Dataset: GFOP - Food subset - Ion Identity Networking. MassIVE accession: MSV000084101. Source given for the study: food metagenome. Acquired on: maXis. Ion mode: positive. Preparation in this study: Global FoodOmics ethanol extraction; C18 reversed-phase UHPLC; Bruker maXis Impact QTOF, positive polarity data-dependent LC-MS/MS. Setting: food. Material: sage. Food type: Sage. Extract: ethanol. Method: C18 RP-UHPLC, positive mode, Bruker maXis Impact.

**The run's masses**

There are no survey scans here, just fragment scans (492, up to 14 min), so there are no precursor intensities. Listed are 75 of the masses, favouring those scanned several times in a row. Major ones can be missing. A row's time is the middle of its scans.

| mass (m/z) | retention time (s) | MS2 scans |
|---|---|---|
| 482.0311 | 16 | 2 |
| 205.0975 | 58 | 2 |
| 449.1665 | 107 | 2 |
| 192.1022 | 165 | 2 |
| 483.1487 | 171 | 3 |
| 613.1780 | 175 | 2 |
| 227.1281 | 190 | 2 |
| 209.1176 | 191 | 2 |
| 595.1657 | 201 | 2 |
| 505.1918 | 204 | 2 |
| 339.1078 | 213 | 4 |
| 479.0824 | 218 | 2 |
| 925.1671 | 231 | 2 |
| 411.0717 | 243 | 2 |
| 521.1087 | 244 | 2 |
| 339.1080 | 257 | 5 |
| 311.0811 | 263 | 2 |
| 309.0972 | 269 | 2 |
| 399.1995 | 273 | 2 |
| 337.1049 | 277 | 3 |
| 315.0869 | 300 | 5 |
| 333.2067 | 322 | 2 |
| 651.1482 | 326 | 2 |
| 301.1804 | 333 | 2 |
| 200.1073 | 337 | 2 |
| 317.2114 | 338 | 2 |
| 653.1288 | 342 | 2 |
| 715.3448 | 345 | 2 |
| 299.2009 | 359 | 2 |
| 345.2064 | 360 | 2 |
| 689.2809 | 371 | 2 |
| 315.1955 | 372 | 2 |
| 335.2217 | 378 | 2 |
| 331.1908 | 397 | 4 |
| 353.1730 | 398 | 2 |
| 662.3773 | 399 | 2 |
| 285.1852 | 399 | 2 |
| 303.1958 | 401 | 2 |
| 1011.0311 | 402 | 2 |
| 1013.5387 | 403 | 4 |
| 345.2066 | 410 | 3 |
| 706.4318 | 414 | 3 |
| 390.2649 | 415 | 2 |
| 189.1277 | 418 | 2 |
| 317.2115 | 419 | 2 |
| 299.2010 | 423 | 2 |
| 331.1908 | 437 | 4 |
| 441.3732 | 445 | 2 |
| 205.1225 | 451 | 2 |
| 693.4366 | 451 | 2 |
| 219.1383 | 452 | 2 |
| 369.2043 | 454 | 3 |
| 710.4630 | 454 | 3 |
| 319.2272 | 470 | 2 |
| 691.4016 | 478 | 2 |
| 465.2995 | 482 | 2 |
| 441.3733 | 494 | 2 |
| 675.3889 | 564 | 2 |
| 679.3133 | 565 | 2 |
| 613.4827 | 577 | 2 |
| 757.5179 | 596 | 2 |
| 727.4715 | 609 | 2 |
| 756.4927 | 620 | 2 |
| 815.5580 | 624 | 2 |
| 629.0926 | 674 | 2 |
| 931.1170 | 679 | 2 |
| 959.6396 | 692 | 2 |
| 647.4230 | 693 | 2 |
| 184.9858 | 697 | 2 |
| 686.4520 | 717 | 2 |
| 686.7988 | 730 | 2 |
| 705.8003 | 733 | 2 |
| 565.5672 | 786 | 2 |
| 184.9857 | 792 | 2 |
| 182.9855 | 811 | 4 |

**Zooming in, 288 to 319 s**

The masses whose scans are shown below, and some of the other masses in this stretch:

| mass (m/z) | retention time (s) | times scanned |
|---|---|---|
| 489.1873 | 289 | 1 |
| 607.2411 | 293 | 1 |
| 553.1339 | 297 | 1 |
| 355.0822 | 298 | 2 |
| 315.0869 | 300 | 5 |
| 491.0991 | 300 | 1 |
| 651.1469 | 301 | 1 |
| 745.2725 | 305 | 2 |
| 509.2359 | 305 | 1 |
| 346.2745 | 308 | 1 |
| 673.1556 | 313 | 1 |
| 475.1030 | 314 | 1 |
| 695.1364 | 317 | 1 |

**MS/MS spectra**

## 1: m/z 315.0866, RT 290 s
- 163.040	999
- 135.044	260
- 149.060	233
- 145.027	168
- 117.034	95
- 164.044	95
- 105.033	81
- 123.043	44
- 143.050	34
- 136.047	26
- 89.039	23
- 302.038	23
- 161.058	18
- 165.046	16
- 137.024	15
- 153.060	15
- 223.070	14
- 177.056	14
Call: Assigned product ions: 163.040 C9H7O3+, 149.060 C9H9O2+, 135.044 C8H7O2+, 117.034 C8H5O+. C17H15O6+; most likely C17H14O6 as [M+H]+. No structure assigned.
Candidates for C17H14O6 [M+H]+, with the chance of each: 3,4-Dihydroxycinnamoyl-(Z)-2-(3,4-dihydroxyphenyl)ethenol, O=C(C=Cc1ccc(O)c(O)c1)OC=Cc1ccc(O)c(O)c1 (0.27); O=C(C=Cc1ccc(O)c(O)c1)Cc1ccc(O)cc1C(=O)O (0.06); O=C(C=Cc1ccc(O)c(O)c1)OC=Cc1cc(O)cc(O)c1 (0.04); not listed (0.63)

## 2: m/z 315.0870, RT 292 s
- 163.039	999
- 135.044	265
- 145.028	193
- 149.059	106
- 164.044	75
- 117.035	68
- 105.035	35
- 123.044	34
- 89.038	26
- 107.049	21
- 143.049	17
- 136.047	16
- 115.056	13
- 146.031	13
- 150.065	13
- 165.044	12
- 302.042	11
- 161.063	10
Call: Peaks explained: 163.039 C9H7O3+, 135.044 C8H7O2+. C17H15O6+; most likely C17H14O6 as [M+H]+. No structure assigned.
Candidates for C17H14O6 [M+H]+, with the chance of each: 3,4-Dihydroxycinnamoyl-(Z)-2-(3,4-dihydroxyphenyl)ethenol, O=C(C=Cc1ccc(O)c(O)c1)OC=Cc1ccc(O)c(O)c1 (0.27); O=C(C=Cc1ccc(O)c(O)c1)Cc1ccc(O)cc1C(=O)O (0.06); O=C(C=Cc1ccc(O)c(O)c1)OC=Cc1cc(O)cc(O)c1 (0.04); not listed (0.63)

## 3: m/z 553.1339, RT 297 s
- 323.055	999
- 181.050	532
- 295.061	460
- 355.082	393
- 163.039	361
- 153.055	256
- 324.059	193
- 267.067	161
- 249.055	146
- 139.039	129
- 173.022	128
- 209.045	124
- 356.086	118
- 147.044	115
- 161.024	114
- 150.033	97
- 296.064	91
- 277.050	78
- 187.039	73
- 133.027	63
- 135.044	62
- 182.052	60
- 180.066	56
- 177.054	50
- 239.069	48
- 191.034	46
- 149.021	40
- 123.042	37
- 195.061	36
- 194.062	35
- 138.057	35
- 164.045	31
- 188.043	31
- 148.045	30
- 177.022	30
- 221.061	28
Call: Assigned product ions: 355.082 C19H15O7+, 323.055 C18H11O6+, 295.061 C17H11O5+, 181.050 C9H9O4+. C28H25O12+; most likely C28H24O12 as [M+H]+. No structure assigned.
Candidates for C28H24O12 [M+H]+, with the chance of each: Monomethyl lithospermate, COC(=O)C1c2c(C=CC(=O)OC(Cc3ccc(O)c(O)c3)C(=O)O)ccc(O)c2OC1c1ccc(O)c(O)c1 (0.18); Schizotenuin F, COC(=O)C(=Cc1ccc(O)c(O)c1)Oc1ccc(C=CC(=O)OC(Cc2ccc(O)c(O)c2)C(=O)O)cc1O (0.17); not listed (0.65)

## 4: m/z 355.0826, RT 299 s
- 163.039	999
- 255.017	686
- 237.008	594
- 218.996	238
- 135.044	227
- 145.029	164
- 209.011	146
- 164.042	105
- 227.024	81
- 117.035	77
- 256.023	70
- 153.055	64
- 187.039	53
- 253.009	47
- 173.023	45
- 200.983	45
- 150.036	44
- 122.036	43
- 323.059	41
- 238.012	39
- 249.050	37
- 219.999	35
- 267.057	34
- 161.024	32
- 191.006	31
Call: Tentative composition C19H15O7+. A better scan would help confirm this. Much of the strong signal is not assigned to this ion.

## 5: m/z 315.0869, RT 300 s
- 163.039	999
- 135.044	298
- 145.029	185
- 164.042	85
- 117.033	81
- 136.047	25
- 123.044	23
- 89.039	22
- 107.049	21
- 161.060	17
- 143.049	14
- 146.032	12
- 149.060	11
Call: Assigned product ions: 163.039 C9H7O3+, 145.029 C9H5O2+, 135.044 C8H7O2+. C17H15O6+; most likely C17H14O6 as [M+H]+. No structure assigned.
Candidates for C17H14O6 [M+H]+, with the chance of each: 3,4-Dihydroxycinnamoyl-(Z)-2-(3,4-dihydroxyphenyl)ethenol, O=C(C=Cc1ccc(O)c(O)c1)OC=Cc1ccc(O)c(O)c1 (0.27); O=C(C=Cc1ccc(O)c(O)c1)Cc1ccc(O)cc1C(=O)O (0.06); O=C(C=Cc1ccc(O)c(O)c1)OC=Cc1cc(O)cc(O)c1 (0.04); not listed (0.63)

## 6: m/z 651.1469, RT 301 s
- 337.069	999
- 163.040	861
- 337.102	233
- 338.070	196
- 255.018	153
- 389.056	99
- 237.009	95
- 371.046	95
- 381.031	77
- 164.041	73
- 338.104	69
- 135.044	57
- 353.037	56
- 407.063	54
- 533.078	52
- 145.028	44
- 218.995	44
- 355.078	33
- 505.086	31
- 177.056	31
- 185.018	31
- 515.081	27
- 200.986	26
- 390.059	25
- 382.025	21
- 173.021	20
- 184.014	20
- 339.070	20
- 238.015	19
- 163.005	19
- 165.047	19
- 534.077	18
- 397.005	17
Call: Appears at about the same time as scan 1, and together they fit one molecule, C17H14O6, as [M+H]+ there and [2M+Na]+ here. The ion is then C34H28NaO12+.

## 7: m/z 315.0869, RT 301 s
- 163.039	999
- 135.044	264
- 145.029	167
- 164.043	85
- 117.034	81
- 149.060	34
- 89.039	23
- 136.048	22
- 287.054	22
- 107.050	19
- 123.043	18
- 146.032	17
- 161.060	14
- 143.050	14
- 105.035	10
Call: Assigned ions: 163.039 C9H7O3+, 135.044 C8H7O2+. C17H15O6+; most likely C17H14O6 as [M+H]+. No structure assigned.
Candidates for C17H14O6 [M+H]+, with the chance of each: 3,4-Dihydroxycinnamoyl-(Z)-2-(3,4-dihydroxyphenyl)ethenol, O=C(C=Cc1ccc(O)c(O)c1)OC=Cc1ccc(O)c(O)c1 (0.27); O=C(C=Cc1ccc(O)c(O)c1)Cc1ccc(O)cc1C(=O)O (0.06); O=C(C=Cc1ccc(O)c(O)c1)OC=Cc1cc(O)cc(O)c1 (0.04); not listed (0.63)

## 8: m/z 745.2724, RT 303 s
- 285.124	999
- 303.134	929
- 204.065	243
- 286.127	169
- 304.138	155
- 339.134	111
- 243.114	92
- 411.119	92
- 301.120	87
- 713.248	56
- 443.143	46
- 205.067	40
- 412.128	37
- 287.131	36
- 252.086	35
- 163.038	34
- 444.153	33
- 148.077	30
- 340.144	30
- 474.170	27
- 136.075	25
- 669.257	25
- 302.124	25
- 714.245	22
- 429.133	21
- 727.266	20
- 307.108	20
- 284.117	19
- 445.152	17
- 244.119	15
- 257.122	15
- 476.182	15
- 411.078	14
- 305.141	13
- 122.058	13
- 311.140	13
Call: Assigned ions: 303.134 C16H19N2O4+, 285.124 C16H17N2O3+, 204.065 C11H10NO3+. C38H41N4O12+; most likely C38H40N4O12 as [M+H]+. No structure assigned. Class: Tetrapyrroles and derivatives.
Candidates for C38H40N4O12 [M+H]+, with the chance of each: COC(=O)C1C(=O)c2c([nH]c(Cc3[nH]c(C=O)c(C)c3CCOC(=O)CC(=O)O)c2C)C1c1[nH]c(C=C2NC(=O)C(C3CO3)=C2C)c(C)c1CCC(=O)O (in silico) (0.19); not listed (0.81)

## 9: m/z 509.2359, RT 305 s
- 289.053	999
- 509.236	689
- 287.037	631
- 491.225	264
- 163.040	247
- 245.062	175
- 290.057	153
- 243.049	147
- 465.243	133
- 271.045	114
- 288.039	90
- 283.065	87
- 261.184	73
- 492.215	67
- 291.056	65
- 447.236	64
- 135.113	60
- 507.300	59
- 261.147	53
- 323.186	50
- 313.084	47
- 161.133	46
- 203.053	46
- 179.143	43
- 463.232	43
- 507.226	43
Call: Assigned product ions: 289.053 C9H14NaO9+, 287.037 C9H12NaO9+. C24H38NaO10+; most likely C24H38O10 as [M+Na]+. No structure assigned.

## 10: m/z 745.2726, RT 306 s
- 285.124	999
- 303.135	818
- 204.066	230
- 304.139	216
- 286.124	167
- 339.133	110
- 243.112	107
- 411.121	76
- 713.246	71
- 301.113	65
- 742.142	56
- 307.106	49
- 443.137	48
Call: Assigned ions: 303.135 C16H19N2O4+, 286.124 C8H20N3O8+, 285.124 C16H17N2O3+, 204.066 C11H10NO3+. C38H41N4O12+; most likely C38H40N4O12 as [M+H]+. No structure assigned. Class: Tetrapyrroles and derivatives.
Candidates for C38H40N4O12 [M+H]+, with the chance of each: COC(=O)C1C(=O)c2c([nH]c(Cc3[nH]c(C=O)c(C)c3CCOC(=O)CC(=O)O)c2C)C1c1[nH]c(C=C2NC(=O)C(C3CO3)=C2C)c(C)c1CCC(=O)O (in silico) (0.19); not listed (0.81)

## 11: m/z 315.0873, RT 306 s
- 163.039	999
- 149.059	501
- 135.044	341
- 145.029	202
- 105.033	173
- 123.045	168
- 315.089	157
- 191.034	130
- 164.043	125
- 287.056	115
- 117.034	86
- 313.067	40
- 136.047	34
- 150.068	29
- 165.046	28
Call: Assigned product ions: 163.039 C9H7O3+, 149.059 C9H9O2+, 145.029 C9H5O2+, 135.044 C8H7O2+, 123.045 C7H7O2+, 105.033 C7H5O+. C17H15O6+; most likely C17H14O6 as [M+H]+. No structure assigned.
Candidates for C17H14O6 [M+H]+, with the chance of each: 3,4-Dihydroxycinnamoyl-(Z)-2-(3,4-dihydroxyphenyl)ethenol, O=C(C=Cc1ccc(O)c(O)c1)OC=Cc1ccc(O)c(O)c1 (0.27); O=C(C=Cc1ccc(O)c(O)c1)Cc1ccc(O)cc1C(=O)O (0.06); O=C(C=Cc1ccc(O)c(O)c1)OC=Cc1cc(O)cc(O)c1 (0.04); not listed (0.63)

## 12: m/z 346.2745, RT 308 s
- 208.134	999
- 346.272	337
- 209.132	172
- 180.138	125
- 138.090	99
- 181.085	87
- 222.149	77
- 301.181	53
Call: Fragments: 222.149 C13H20NO2+, 208.134 C12H18NO2+, 180.138 C11H18NO+. Composition C22H36NO2+; not identified further.

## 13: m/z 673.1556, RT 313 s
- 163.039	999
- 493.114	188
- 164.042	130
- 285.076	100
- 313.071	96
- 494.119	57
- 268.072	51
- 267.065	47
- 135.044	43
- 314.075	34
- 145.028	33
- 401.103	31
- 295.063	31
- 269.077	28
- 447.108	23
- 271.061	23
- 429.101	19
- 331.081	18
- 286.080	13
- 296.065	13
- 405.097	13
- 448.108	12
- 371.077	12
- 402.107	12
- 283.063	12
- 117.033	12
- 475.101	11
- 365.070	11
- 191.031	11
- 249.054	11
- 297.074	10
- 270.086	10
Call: Fragments: 493.114 C26H21O10+, 163.039 C9H7O3+. C35H29O14+; most likely C35H28O14 as [M+H]+. No structure assigned.
Candidates for C35H28O14 [M+H]+, with the chance of each: O=C(C=Cc1ccc(O)c(O)c1)OC(Cc1ccc(O)c2c1C(C(=O)OC=Cc1ccc(O)c(O)c1)C(c1ccc(O)c(O)c1)O2)C(=O)O (in silico) (0.11); not listed (0.89)

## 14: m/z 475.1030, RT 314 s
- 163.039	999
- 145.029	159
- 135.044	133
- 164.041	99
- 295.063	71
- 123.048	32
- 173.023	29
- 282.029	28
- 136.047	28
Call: Assigned product ions: 163.039 C9H7O3+, 145.029 C9H5O2+, 135.044 C8H7O2+. C26H19O9+; most likely C26H18O9 as [M+H]+. No structure assigned.

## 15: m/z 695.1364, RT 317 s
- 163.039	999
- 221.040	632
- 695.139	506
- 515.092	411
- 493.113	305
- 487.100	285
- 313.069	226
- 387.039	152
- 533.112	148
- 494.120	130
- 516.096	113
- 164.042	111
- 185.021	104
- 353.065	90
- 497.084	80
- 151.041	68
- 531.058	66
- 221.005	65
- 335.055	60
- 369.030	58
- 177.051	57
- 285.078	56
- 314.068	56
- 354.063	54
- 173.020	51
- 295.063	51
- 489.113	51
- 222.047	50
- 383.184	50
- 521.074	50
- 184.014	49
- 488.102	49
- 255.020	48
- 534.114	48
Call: Elutes with scan 13, and the two masses fit one molecule, C35H28O14, as [M+H]+ there and [M+Na]+ here. That would make the ion C35H28NaO14+.

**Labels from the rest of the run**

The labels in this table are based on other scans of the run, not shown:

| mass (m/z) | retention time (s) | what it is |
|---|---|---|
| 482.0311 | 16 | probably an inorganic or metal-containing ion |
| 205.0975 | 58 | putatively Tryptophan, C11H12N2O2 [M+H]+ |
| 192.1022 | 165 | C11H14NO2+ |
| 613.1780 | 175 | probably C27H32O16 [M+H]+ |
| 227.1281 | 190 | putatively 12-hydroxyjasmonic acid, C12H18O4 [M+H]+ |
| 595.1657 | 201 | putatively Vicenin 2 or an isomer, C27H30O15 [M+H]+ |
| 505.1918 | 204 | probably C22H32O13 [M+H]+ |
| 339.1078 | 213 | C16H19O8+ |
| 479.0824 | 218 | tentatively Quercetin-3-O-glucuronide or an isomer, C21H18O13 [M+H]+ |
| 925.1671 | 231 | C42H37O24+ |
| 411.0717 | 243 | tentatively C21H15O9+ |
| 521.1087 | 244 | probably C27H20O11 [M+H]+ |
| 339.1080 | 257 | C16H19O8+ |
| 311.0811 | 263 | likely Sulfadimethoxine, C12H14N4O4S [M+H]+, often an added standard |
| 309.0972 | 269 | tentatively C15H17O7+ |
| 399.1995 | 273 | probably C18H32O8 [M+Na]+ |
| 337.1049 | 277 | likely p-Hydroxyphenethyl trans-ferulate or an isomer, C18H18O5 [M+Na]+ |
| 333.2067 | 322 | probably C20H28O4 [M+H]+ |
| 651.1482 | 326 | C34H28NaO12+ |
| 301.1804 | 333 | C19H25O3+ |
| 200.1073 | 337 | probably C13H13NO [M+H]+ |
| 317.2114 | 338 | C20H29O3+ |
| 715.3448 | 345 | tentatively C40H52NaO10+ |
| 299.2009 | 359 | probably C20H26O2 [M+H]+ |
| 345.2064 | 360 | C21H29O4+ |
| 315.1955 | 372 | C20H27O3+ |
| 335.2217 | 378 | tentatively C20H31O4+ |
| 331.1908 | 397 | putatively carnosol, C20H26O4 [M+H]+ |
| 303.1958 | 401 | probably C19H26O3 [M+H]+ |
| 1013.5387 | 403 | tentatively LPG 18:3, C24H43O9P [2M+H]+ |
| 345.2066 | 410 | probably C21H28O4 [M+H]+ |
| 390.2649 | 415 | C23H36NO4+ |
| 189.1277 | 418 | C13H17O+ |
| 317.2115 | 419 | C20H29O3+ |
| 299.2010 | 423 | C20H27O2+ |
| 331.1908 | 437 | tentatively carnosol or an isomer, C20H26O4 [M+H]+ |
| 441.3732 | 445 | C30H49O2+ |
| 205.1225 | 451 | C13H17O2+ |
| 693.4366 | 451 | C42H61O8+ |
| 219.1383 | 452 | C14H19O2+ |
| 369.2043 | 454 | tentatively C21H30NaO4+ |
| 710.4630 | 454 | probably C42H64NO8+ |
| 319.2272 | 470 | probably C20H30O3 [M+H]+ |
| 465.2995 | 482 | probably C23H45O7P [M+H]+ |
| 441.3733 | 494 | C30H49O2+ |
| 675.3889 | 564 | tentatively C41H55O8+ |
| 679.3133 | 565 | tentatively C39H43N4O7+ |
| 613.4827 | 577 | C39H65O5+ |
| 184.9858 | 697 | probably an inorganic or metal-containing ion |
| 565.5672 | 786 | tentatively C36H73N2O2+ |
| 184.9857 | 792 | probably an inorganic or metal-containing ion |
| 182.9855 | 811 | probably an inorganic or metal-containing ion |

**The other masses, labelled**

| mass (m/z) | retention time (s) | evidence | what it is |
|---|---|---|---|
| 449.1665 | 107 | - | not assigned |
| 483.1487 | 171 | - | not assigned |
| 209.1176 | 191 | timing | probably [M+H-H2O]+ of the molecule that gives 227.1281 (putatively 12-hydroxyjasmonic acid) |
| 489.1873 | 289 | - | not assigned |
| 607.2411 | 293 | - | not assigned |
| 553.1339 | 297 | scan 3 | probably C28H24O12 [M+H]+ |
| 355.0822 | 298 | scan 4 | tentatively C19H15O7+ (the spectrum may be mixed) |
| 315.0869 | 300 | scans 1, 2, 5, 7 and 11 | probably C17H14O6 [M+H]+ |
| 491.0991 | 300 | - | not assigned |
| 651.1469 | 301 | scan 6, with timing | probably [2M+Na]+ of the molecule that gives 315.0869 (C17H14O6) |
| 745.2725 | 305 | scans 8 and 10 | probably C38H40N4O12 [M+H]+ |
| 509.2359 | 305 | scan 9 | probably C24H38O10 [M+Na]+ |
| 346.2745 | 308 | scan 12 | C22H36NO2+ |
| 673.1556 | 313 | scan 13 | probably C35H28O14 [M+H]+ |
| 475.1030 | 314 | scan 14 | probably C26H18O9 [M+H]+ |
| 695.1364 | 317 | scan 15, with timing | probably [M+Na]+ of the molecule that gives 673.1556 (C35H28O14) |
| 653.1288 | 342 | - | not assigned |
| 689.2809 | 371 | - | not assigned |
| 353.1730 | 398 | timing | probably [M+Na]+ of the molecule that gives 331.1908 (putatively carnosol) |
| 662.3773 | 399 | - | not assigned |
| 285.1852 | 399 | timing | probably [M+H-H2O]+ of the molecule that gives 303.1958 (C19H26O3) |
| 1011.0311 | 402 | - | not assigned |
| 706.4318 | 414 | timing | probably [2M+NH4]+ of the molecule that gives 345.2066 (C21H28O4) |
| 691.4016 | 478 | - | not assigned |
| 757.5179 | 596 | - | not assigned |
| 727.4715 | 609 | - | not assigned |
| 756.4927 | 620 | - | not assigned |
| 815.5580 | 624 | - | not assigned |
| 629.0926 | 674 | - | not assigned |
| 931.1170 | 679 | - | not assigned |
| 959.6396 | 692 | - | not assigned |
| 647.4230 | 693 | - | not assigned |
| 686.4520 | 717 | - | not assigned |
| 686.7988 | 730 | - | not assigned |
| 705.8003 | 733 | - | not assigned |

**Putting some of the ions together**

- At 190 s, 2 masses probably come from one molecule, putatively 12-hydroxyjasmonic acid (C12H18O4): 227.1281 [M+H]+ and 209.1176 [M+H-H2O]+.
- At 300 s, 2 masses probably come from one molecule, C17H14O6: 315.0869 [M+H]+ and 651.1469 [2M+Na]+.
- At 313 s, 2 masses probably come from one molecule, C35H28O14: 673.1556 [M+H]+ and 695.1364 [M+Na]+.
- At 397 s, 2 masses probably come from one molecule, putatively carnosol (C20H26O4): 331.1908 [M+H]+ and 353.1730 [M+Na]+.
- At 401 s, 2 masses probably come from one molecule, C19H26O3: 303.1958 [M+H]+ and 285.1852 [M+H-H2O]+.
- At 410 s, 2 masses probably come from one molecule, C21H28O4: 345.2066 [M+H]+ and 706.4318 [2M+NH4]+.